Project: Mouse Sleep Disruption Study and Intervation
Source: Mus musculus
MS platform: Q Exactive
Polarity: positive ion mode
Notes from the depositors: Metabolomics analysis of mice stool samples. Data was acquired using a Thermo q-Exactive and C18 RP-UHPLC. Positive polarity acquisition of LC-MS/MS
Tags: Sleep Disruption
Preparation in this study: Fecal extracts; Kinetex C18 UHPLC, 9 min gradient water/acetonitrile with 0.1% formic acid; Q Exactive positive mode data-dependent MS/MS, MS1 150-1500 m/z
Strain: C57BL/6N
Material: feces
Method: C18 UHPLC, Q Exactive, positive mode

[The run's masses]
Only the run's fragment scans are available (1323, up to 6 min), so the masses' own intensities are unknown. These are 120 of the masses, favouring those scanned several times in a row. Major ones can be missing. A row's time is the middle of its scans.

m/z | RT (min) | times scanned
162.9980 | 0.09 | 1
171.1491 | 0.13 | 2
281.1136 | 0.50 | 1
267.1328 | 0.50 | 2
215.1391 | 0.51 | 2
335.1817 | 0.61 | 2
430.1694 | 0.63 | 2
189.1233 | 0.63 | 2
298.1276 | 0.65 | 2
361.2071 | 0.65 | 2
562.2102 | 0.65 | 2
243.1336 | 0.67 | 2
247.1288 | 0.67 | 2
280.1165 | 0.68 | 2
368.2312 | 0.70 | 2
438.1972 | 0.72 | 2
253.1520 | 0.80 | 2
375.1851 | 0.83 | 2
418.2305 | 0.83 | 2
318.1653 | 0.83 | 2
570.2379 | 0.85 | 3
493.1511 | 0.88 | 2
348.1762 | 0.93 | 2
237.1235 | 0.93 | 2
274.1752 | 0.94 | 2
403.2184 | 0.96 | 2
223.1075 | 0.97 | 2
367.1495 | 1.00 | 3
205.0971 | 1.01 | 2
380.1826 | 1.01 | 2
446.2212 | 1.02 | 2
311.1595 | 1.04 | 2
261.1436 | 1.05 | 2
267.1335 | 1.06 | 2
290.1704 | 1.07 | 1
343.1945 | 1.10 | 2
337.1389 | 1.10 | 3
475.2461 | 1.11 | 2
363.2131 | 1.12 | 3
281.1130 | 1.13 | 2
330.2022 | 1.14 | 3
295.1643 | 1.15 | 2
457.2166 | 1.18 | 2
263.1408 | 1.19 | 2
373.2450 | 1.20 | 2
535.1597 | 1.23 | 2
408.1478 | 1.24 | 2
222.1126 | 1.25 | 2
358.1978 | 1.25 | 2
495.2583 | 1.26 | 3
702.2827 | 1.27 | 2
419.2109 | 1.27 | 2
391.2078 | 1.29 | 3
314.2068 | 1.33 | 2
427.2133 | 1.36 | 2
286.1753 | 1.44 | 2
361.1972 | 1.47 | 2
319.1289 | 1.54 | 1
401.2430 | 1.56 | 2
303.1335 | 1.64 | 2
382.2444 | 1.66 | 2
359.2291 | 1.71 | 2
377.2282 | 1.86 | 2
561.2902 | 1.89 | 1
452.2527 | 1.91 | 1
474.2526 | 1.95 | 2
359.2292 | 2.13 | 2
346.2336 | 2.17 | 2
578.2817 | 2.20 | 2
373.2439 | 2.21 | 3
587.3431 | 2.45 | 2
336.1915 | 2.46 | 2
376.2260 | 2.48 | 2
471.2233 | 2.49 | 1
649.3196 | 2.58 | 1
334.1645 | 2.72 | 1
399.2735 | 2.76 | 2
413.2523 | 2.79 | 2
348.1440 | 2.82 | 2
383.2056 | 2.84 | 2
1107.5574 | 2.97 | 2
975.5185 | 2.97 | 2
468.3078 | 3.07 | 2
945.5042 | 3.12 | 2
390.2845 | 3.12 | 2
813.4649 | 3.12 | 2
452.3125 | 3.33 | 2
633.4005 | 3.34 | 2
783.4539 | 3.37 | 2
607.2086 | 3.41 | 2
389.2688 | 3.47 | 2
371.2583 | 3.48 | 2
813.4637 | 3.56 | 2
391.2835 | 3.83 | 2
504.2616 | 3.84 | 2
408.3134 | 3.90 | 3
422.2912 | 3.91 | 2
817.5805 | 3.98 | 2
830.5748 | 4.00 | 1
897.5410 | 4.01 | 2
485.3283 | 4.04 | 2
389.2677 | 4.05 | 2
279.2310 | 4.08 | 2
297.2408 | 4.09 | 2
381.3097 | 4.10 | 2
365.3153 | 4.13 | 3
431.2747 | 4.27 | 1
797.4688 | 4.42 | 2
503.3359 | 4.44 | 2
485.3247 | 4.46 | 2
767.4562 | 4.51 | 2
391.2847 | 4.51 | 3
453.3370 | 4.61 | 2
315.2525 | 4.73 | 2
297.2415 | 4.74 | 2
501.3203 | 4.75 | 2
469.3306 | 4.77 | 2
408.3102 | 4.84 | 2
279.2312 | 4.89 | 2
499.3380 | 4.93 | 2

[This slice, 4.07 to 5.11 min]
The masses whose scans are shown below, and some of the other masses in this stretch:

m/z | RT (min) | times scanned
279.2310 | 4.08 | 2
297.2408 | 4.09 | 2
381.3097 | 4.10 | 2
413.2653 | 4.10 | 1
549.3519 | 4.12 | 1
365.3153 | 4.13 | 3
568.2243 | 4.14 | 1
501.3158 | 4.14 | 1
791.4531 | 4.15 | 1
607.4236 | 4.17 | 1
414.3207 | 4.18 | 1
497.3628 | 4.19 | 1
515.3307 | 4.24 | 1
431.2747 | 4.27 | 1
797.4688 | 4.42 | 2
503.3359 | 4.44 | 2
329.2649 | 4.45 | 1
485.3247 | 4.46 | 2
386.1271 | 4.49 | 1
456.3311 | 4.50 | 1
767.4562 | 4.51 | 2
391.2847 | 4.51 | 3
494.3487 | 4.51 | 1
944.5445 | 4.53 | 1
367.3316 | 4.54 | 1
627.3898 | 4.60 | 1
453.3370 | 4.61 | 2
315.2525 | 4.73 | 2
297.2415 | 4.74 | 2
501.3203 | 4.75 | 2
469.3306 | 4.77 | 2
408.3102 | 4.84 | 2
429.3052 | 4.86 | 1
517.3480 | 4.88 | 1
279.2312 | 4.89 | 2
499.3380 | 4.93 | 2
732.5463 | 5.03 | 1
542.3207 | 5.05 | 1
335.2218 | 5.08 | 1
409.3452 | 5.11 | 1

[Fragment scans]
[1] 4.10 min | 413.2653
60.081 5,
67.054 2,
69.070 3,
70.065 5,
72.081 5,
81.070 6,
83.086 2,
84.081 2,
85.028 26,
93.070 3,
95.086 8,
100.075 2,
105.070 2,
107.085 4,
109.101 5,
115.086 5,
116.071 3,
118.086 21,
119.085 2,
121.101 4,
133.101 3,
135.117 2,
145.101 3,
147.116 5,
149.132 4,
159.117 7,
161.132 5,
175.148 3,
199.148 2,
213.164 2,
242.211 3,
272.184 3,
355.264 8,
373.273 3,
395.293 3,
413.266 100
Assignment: Fragments with one fitting formula: 161.132 C12H17+, 159.117 C12H15+, 149.132 C11H17+, 147.116 C11H15+, 145.101 C11H13+, 135.117 C10H15+, 133.101 C10H13+, 121.101 C9H13+, 119.085 C9H11+, 118.086 C5H12NO2+, 116.071 C5H10NO2+, 115.086 C5H11N2O+, 109.101 C8H13+, 107.085 C8H11+, 105.070 C8H9+, 95.086 C7H11+, 93.070 C7H9+, 85.028 C4H5O2+, 84.081 C5H10N+, 83.086 C6H11+, 81.070 C6H9+, 72.081 C4H10N+, 70.065 C4H8N+, 69.070 C5H9+, 67.054 C5H7+, 60.081 C3H10N+.

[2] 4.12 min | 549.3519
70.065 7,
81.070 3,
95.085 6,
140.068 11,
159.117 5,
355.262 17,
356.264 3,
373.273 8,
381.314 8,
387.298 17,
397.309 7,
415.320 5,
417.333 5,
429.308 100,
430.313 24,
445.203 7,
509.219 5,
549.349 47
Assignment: Mass differences fit C6H10O5 to 387.298. Fragments with one fitting formula: 159.117 C12H15+, 95.085 C7H11+, 70.065 C4H8N+.

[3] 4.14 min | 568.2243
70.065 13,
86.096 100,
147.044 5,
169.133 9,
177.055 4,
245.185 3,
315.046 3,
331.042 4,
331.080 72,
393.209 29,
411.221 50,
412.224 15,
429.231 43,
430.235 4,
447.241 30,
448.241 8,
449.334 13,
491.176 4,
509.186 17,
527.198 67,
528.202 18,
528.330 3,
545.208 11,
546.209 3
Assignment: Fragments with one fitting formula: 86.096 C5H12N+, 70.065 C4H8N+.

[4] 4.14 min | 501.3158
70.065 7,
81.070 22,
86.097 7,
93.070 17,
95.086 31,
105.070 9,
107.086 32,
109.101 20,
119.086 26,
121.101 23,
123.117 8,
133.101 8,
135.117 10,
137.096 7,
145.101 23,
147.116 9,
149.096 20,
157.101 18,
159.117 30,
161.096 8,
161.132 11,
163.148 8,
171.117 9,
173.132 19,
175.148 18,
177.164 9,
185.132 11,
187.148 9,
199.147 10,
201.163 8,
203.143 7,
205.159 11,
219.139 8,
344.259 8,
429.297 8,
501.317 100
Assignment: Fragments with one fitting formula: 173.132 C13H17+, 171.117 C13H15+, 163.148 C12H19+, 161.132 C12H17+, 159.117 C12H15+, 157.101 C12H13+, 147.116 C11H15+, 145.101 C11H13+, 135.117 C10H15+, 133.101 C10H13+, 123.117 C9H15+, 121.101 C9H13+, 119.086 C9H11+, 109.101 C8H13+, 107.086 C8H11+, 105.070 C8H9+, 95.086 C7H11+, 93.070 C7H9+, 86.097 C5H12N+, 81.070 C6H9+, 70.065 C4H8N+. Ranked ion formulas (unconfirmed): C25H45N2O8+, score 0.18.

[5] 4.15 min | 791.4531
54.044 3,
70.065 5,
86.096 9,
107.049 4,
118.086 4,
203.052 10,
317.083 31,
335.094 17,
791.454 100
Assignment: Fragments with one fitting formula: 118.086 C5H12NO2+, 107.049 C7H7O+, 86.096 C5H12N+, 70.065 C4H8N+.

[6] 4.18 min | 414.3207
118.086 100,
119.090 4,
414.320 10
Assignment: Likely formula C23H43NO5 ([M+H]+, ion C23H44NO5+). Confidence 0.88.
Structure candidates for C23H43NO5 [M+H]+, most likely first: 0.18 18-[[(1S)-1-carboxybutyl]amino]-18-oxooctadecanoic acid, CCCC(NC(=O)CCCCCCCCCCCCCCCCC(=O)O)C(=O)O | 0.05 CC(C)C(NC(=O)CCCCCCCCCCCCCCCCC(=O)O)C(=O)O (in silico) | 0.77 something else
Fragment ions: m/z 414.320 C23H44NO5+ (precursor) | m/z 118.086 C5H12NO2+

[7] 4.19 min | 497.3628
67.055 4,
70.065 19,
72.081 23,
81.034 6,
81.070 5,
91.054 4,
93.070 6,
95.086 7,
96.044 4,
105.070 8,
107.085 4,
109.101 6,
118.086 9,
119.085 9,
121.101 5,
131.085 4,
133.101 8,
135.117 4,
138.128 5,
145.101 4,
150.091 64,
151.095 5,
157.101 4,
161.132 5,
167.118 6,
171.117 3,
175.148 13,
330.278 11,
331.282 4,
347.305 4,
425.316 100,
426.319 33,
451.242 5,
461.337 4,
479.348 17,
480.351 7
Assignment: Fragments with one fitting formula: 167.118 C9H15N2O+, 133.101 C10H13+, 119.085 C9H11+, 118.086 C5H12NO2+, 109.101 C8H13+, 105.070 C8H9+, 95.086 C7H11+, 93.070 C7H9+, 72.081 C4H10N+, 70.065 C4H8N+.

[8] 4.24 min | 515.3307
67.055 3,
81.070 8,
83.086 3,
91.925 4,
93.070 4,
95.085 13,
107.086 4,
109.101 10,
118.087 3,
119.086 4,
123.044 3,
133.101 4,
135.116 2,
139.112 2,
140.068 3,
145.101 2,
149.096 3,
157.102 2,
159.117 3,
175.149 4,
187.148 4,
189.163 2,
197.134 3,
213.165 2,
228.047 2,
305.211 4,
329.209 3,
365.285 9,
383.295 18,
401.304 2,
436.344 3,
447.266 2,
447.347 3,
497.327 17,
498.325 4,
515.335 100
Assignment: Tentative composition C29H48NaO6+. A better scan would help confirm this. Confidence 0.67.
Fragment ions: m/z 515.335 C29H48NaO6+ (precursor) | m/z 383.295 C26H39O2+ | m/z 365.285 C26H37O+ | m/z 329.209 C19H30NaO3+ | m/z 305.211 C19H29O3+ | m/z 213.165 C16H21+ | m/z 189.163 C14H21+ | m/z 187.148 C14H19+ | m/z 175.149 C13H19+ | m/z 159.117 C12H15+ | m/z 149.096 C10H13O+ | m/z 145.101 C11H13+ | m/z 139.112 C9H15O+ | m/z 135.116 C10H15+ | m/z 133.101 C10H13+ | m/z 123.044 C7H7O2+ | m/z 119.086 C9H11+ | m/z 109.101 C8H13+ | m/z 107.086 C8H11+ | m/z 95.085 C7H11+ | m/z 93.070 C7H9+ | m/z 83.086 C6H11+ | m/z 81.070 C6H9+ | m/z 67.055 C5H7+

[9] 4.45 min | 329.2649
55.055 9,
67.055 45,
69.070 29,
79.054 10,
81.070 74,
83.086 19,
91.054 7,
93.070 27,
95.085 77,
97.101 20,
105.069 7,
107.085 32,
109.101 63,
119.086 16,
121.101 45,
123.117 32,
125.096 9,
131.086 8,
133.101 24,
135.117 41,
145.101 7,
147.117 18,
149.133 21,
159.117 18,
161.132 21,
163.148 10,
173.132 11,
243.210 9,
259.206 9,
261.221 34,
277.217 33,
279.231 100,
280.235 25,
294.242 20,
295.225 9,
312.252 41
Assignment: Fragments with one fitting formula: 123.117 C9H15+, 121.101 C9H13+, 119.086 C9H11+, 109.101 C8H13+, 107.085 C8H11+, 105.069 C8H9+, 97.101 C7H13+, 95.085 C7H11+, 93.070 C7H9+, 91.054 C7H7+, 83.086 C6H11+, 81.070 C6H9+, 79.054 C6H7+, 69.070 C5H9+, 67.055 C5H7+, 55.055 C4H7+.

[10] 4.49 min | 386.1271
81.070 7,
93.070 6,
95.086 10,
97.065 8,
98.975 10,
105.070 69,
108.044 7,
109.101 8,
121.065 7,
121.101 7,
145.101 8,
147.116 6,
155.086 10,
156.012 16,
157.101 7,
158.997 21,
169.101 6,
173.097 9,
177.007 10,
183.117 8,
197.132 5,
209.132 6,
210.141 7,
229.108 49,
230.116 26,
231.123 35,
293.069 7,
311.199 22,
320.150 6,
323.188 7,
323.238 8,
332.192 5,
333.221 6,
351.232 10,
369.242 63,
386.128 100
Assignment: Likely formula C18H19N5O3S ([M+H]+, ion C18H20N5O3S+). Confidence 0.93. Class: Benzene and substituted derivatives. A better scan would help confirm this.
Structure candidates for C18H19N5O3S [M+H]+, most likely first: 0.10 Nc1ccc(S(=O)(=O)Nc2nc3ccccc3nc2N2CCOCC2)cc1 | 0.90 something else
Fragment ions: m/z 386.128 C18H20N5O3S+ (precursor) | m/z 320.150 C18H18N5O+ (loss of H2O2S) | m/z 293.069 C12H13N4O3S+ (loss of C6H7N) | m/z 231.123 C12H15N4O+ | m/z 230.116 C12H14N4O+• | m/z 229.108 C12H13N4O+ | m/z 197.132 C15H17+ | m/z 183.117 C14H15+ | m/z 173.097 C12H13O+ | m/z 169.101 C13H13+ | m/z 157.101 C12H13+ | m/z 156.012 C6H6NO2S+ | m/z 155.086 C12H11+ | m/z 147.116 C11H15+ | m/z 145.101 C11H13+ | m/z 121.101 C9H13+ | m/z 121.065 C8H9O+ | m/z 109.101 C8H13+ | m/z 108.044 C6H6NO+ | m/z 105.070 C8H9+ | m/z 97.065 C6H9O+ | m/z 95.086 C7H11+ | m/z 93.070 C7H9+ | m/z 81.070 C6H9+

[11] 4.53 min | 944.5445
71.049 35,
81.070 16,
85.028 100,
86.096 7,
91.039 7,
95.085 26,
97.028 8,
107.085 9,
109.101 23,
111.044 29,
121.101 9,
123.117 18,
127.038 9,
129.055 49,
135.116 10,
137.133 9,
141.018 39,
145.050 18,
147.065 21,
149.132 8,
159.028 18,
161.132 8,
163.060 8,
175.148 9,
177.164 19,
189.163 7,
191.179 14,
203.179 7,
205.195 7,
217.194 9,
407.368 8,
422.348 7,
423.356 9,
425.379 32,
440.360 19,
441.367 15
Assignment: Fragments with one fitting formula: 161.132 C12H17+, 149.132 C11H17+, 137.133 C10H17+, 135.116 C10H15+, 123.117 C9H15+, 121.101 C9H13+, 109.101 C8H13+, 107.085 C8H11+, 95.085 C7H11+, 91.039 C3H7O3+, 86.096 C5H12N+, 85.028 C4H5O2+, 81.070 C6H9+, 71.049 C4H7O+.

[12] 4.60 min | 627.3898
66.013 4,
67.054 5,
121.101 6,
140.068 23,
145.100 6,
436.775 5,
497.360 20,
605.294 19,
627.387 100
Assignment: Fragments with one fitting formula: 121.101 C9H13+, 67.054 C5H7+.

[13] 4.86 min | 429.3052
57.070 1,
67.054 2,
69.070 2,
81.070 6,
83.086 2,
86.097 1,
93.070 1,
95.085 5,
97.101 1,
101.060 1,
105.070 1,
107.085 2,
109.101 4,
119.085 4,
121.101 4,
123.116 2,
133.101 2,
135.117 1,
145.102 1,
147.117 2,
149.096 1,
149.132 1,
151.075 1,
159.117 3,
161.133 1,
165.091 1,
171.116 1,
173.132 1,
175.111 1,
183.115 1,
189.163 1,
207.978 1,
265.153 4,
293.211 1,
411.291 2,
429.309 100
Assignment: Fragments with one fitting formula: 173.132 C13H17+, 161.133 C12H17+, 159.117 C12H15+, 149.132 C11H17+, 147.117 C11H15+, 145.102 C11H13+, 135.117 C10H15+, 133.101 C10H13+, 123.116 C9H15+, 121.101 C9H13+, 119.085 C9H11+, 109.101 C8H13+, 107.085 C8H11+, 105.070 C8H9+, 97.101 C7H13+, 95.085 C7H11+, 93.070 C7H9+, 86.097 C5H12N+, 83.086 C6H11+, 81.070 C6H9+, 69.070 C5H9+, 67.054 C5H7+, 57.070 C4H9+. Ranked ion formulas (unconfirmed): C21H41N4O5+, score 0.24.

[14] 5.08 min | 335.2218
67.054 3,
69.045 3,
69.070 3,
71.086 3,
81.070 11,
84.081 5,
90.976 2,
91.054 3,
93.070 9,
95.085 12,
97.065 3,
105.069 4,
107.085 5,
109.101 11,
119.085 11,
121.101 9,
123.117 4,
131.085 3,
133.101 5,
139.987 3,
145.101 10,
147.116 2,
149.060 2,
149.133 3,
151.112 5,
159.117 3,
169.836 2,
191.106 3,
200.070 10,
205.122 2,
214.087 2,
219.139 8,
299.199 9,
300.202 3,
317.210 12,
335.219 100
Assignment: Fragments with one fitting formula: 159.117 C12H15+, 151.112 C10H15O+, 149.133 C11H17+, 147.116 C11H15+, 145.101 C11H13+, 133.101 C10H13+, 131.085 C10H11+, 123.117 C9H15+, 121.101 C9H13+, 119.085 C9H11+, 109.101 C8H13+, 107.085 C8H11+, 105.069 C8H9+, 97.065 C6H9O+, 95.085 C7H11+, 93.070 C7H9+, 91.054 C7H7+, 84.081 C5H10N+, 81.070 C6H9+, 71.086 C5H11+, 69.070 C5H9+, 69.045 C3H5N2+, 67.054 C5H7+.

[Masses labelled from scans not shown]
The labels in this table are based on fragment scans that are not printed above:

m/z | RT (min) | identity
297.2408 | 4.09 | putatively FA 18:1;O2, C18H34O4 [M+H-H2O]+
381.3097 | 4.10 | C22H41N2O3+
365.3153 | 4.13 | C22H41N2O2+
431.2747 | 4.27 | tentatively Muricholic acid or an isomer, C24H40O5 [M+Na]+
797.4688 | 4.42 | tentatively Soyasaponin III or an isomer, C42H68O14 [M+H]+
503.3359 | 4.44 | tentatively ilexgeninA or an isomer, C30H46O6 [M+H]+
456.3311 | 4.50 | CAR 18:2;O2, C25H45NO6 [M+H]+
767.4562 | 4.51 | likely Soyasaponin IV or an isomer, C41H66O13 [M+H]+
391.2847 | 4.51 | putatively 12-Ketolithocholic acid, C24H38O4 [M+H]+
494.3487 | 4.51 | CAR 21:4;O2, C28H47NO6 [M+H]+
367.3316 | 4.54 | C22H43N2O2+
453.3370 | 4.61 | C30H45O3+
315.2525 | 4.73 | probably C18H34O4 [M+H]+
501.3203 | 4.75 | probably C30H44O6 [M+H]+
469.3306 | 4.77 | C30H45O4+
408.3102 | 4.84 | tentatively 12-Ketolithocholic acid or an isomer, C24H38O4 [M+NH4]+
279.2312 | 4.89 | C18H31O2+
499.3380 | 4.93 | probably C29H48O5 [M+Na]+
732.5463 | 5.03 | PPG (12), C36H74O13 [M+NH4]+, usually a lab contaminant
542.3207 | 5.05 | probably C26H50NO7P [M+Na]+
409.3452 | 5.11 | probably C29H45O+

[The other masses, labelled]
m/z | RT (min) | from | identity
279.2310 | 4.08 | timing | probably [M+H-2H2O]+ of the molecule that gives 297.2408 (putatively FA 18:1;O2)
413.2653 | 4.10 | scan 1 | unlabelled
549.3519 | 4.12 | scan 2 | unlabelled
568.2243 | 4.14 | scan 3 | unlabelled
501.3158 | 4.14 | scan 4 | unlabelled
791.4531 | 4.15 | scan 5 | unlabelled
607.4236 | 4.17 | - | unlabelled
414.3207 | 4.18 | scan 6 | probably C23H43NO5 [M+H]+
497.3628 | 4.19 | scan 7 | unlabelled
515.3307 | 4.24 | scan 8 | tentatively C29H48NaO6+
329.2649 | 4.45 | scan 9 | unlabelled
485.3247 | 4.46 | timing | probably [M+H-H2O]+ of the molecule that gives 503.3359 (tentatively ilexgeninA or an isomer)
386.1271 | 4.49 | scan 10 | probably C18H19N5O3S [M+H]+
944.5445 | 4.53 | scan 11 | unlabelled
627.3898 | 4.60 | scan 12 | unlabelled
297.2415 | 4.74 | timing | probably [M+H-H2O]+ of the molecule that gives 315.2525 (C18H34O4)
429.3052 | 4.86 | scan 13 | unlabelled
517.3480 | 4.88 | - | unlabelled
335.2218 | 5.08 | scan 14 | unlabelled

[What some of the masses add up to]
- At 4.09 min, 2 masses probably come from one molecule, putatively FA 18:1;O2 (C18H34O4): 297.2408 [M+H-H2O]+ and 279.2310 [M+H-2H2O]+.
- At 4.44 min, 2 masses probably come from one molecule, tentatively ilexgeninA or an isomer (C30H46O6): 503.3359 [M+H]+ and 485.3247 [M+H-H2O]+.
- At 4.73 min, 2 masses probably come from one molecule, C18H34O4: 315.2525 [M+H]+ and 297.2415 [M+H-H2O]+.